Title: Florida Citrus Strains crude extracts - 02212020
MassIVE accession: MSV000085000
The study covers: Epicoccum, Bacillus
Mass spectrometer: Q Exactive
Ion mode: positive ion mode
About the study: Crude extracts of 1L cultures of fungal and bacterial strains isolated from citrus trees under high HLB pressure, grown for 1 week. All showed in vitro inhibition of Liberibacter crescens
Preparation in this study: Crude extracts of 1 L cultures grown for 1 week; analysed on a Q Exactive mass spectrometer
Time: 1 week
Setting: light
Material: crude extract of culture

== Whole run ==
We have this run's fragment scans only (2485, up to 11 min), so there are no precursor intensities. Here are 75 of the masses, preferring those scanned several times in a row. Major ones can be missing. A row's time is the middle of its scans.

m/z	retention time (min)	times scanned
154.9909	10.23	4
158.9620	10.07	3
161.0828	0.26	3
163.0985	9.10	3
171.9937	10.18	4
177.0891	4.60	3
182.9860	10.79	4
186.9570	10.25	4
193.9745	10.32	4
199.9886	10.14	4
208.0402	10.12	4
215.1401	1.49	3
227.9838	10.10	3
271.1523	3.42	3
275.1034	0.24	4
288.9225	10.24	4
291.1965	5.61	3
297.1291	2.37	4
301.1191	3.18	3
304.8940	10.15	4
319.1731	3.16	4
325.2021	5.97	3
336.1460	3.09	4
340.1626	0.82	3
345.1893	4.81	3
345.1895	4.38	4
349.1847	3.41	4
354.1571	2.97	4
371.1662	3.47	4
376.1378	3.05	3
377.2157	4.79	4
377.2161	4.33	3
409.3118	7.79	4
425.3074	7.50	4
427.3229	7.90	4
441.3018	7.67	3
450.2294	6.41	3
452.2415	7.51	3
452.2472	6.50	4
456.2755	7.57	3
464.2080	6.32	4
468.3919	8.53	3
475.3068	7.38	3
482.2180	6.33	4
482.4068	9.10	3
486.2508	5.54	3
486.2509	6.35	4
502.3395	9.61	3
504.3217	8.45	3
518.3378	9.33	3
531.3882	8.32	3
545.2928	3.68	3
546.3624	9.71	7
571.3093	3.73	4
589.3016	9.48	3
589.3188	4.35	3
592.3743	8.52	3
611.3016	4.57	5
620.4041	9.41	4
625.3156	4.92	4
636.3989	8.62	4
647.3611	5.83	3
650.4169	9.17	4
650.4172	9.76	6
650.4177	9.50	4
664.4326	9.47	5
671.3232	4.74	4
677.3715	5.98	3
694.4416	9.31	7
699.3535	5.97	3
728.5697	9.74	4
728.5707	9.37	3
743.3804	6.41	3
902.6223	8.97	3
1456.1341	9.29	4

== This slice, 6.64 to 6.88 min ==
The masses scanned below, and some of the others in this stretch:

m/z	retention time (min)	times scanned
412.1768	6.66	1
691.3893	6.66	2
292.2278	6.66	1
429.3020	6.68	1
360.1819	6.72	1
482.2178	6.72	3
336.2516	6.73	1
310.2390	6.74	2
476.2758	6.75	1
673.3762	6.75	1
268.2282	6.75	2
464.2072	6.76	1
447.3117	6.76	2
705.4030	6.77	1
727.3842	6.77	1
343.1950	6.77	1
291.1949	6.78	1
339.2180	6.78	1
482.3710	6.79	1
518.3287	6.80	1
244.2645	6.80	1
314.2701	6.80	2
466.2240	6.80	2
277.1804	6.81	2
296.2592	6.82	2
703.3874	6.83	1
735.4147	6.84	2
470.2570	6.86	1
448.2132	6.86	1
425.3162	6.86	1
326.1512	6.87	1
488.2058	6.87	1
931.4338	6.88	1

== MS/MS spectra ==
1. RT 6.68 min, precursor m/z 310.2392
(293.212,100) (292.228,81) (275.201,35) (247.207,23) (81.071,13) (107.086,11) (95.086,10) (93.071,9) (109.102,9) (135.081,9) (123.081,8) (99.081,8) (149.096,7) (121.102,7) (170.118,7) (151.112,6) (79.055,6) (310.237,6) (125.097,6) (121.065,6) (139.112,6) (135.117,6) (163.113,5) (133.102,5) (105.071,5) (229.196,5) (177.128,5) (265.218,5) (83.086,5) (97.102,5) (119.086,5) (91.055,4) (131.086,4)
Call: The ion is C18H32NO3+. Another ion of the same compound would help confirm this. Confidence 0.91.

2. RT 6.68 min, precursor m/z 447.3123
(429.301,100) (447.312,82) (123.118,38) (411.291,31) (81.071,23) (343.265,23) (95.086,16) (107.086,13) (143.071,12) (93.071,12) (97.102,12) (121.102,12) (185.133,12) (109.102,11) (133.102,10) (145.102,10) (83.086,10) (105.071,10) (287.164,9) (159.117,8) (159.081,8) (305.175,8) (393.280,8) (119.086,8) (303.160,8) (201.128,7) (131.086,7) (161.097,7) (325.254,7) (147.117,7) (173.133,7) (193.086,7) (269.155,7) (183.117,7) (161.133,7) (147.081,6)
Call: Fragments: 429.301 C27H41O4+, 123.118 C9H15+. The ion is C27H43O5+. Confidence 0.99.

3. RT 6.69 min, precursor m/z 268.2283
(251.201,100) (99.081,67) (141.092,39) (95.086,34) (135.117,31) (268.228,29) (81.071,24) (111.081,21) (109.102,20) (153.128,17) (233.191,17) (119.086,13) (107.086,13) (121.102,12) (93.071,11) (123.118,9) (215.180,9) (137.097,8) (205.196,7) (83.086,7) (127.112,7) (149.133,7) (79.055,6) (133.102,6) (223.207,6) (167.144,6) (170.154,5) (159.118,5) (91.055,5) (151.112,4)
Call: Assigned ions: 251.201 C16H27O2+, 141.092 C8H13O2+, 99.081 C6H11O+, 95.086 C7H11+. The ion is C16H30NO2+. Confidence 0.99.

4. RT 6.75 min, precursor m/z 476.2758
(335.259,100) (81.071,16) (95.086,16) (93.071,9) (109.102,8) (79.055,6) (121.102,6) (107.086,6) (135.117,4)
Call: Ion formula probably C23H39N3NaO6+. Another ion of the same compound would help confirm this. Confidence 0.81.

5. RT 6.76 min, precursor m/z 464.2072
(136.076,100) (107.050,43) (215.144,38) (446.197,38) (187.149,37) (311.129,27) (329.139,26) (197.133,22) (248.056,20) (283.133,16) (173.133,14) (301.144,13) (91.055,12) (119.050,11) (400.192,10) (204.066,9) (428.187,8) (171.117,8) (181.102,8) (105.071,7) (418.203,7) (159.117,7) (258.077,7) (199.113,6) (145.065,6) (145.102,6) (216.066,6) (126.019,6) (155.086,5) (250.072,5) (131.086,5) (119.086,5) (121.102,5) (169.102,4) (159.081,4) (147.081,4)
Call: Neutral losses: H2O to 446.197. Fragments: 215.144 C15H19O+, 136.076 C8H10NO+, 107.050 C7H7O+. Tentatively CC=CC1C(C(=O)c2c(O)c(-c3ccc(O)cc3)c[nH]c2=O)C=C(C)C2CCC(C(=O)O)CC21 or a related isomer (C27H29NO6, [M+H]+). Confidence 0.51.
Candidates for C27H29NO6 [M+H]+, with the chance of each:
  CC=CC1C(C(=O)c2c(O)c(-c3ccc(O)cc3)c[nH]c2=O)C=C(C)C2CCC(C(=O)O)CC21, p=0.42
  something else, p=0.58

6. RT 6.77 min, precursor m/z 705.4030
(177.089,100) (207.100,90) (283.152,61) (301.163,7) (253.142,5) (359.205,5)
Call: Candidate ion formulas, none certain: C33H62NaO14+, score 0.23.

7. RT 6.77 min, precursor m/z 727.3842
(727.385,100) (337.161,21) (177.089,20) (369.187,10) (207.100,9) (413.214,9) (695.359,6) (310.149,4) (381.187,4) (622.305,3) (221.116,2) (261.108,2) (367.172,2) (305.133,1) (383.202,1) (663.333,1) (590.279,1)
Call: Neutral losses: CH4O to 695.359. Fragment formulas: 695.359 C26H48N12NaO9+, 622.305 C23H41N11NaO8+. Ion formula probably C27H52N12NaO10+. Confidence 0.52.
Candidates for C27H52N12O10 [M+Na]+, with the chance of each:
  COCN(COC)c1nc(N(COC)COC)nc(N(COC)CN(COC)c2nc(N(COC)COC)nc(N(COC)COC)n2)n1, p=0.46
  something else, p=0.54

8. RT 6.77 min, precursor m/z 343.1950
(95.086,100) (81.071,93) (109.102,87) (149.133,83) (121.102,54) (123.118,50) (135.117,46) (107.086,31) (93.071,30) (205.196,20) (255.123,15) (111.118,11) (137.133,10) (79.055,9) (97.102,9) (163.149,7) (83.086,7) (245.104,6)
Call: Peaks explained: 149.133 C11H17+, 109.102 C8H13+, 95.086 C7H11+, 81.071 C6H9+. Ion formula probably C18H31O4S+. Confidence 0.63.

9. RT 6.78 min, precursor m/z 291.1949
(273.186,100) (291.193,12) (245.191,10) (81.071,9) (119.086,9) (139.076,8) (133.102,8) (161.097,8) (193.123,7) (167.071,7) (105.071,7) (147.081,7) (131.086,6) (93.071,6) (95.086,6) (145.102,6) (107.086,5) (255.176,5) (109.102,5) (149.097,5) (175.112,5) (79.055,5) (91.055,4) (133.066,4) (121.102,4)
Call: Fragment formulas: 273.186 C18H25O2+, 245.191 C17H25O+. The ion is C18H27O3+. Confidence 1.00.

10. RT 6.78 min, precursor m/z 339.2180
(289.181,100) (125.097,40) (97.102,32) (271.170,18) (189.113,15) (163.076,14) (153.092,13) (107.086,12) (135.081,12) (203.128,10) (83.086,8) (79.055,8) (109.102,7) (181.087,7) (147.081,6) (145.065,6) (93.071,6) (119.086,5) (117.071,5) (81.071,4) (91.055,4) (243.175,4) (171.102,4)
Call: Assigned product ions: 289.181 C18H25O3+, 125.097 C8H13O+, 97.102 C7H13+. The ion is C19H31O5+. Confidence 0.99.

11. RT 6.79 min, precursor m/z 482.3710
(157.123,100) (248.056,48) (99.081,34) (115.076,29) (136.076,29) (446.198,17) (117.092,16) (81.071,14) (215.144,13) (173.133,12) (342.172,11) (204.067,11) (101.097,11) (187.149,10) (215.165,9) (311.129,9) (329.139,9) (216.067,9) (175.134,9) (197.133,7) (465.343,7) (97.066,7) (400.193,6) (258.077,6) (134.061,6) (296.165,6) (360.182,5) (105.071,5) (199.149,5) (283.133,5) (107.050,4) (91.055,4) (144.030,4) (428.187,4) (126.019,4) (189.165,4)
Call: Fragment formulas: 157.123 C9H17O2+, 115.076 C6H11O2+, 99.081 C6H11O+. The ion is C24H52NO8+. Confidence 0.98.

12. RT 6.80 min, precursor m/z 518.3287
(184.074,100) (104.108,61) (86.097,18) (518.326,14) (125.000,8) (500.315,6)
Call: Fragments: 184.074 C5H15NO4P+, 104.108 C5H14NO+. Fragments are those of a lysophosphatidylcholine. Mass fits LPC 18:3, C26H48NO7P, as [M+H]+.

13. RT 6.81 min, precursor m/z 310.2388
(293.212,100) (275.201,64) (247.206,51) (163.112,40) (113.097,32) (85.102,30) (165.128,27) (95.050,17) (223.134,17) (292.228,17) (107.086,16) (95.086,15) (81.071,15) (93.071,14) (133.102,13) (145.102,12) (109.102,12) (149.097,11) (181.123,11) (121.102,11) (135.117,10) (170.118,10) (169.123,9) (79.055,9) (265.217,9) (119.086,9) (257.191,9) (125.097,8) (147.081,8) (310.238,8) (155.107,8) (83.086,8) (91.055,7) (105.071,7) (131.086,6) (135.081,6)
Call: Assigned product ions: 293.212 C18H29O3+, 275.201 C18H27O2+. The ion is C18H32NO3+. Confidence 0.99.

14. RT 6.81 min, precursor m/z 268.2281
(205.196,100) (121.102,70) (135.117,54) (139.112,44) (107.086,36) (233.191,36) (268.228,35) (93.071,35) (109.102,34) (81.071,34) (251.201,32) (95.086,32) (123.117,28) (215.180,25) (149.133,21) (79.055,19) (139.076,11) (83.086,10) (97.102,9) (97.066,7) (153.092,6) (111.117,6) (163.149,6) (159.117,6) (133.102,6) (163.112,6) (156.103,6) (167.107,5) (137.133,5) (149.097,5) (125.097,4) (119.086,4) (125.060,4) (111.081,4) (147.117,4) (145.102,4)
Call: Peaks explained: 205.196 C15H25+, 121.102 C9H13+. The ion is C16H30NO2+. Confidence 1.00.

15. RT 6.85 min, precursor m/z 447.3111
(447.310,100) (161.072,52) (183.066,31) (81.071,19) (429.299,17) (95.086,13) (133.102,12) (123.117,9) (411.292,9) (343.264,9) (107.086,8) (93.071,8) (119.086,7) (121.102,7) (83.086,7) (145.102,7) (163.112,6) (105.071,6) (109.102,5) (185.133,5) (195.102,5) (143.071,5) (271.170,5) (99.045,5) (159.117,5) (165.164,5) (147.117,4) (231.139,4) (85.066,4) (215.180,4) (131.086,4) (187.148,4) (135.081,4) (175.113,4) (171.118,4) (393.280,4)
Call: Neutral losses: 2 H2O to 411.292. By mass alone: 133.102 C10H13+, 123.117 C9H15+, 107.086 C8H11+, 95.086 C7H11+, 81.071 C6H9+.

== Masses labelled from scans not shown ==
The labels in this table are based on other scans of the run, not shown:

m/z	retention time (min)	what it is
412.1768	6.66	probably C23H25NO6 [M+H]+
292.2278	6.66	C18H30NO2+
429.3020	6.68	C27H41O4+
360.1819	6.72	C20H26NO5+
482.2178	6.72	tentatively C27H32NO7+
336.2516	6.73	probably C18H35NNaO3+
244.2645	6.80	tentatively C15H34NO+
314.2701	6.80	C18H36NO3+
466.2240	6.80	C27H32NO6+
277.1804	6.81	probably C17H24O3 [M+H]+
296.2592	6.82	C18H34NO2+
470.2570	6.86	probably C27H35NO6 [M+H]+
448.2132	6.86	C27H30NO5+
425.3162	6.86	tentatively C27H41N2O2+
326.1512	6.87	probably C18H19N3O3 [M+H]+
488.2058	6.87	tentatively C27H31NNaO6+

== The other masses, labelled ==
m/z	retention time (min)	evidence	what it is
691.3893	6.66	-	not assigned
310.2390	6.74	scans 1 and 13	probably C18H32NO3+
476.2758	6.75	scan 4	tentatively C23H39N3NaO6+
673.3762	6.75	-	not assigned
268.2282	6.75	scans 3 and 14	C16H30NO2+
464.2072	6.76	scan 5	tentatively CC=CC1C(C(=O)c2c(O)c(-c3ccc(O)cc3)c[nH]c2=O)C=C(C)C2CCC(C(=O)O)CC21 or an isomer, C27H29NO6 [M+H]+
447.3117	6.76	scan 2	C27H43O5+
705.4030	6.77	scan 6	not assigned
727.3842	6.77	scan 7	tentatively C27H52N12NaO10+
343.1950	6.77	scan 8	tentatively C18H31O4S+
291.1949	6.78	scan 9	C18H27O3+
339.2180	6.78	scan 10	C19H31O5+
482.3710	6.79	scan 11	C24H52NO8+
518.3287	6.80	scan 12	LPC 18:3, C26H48NO7P [M+H]+
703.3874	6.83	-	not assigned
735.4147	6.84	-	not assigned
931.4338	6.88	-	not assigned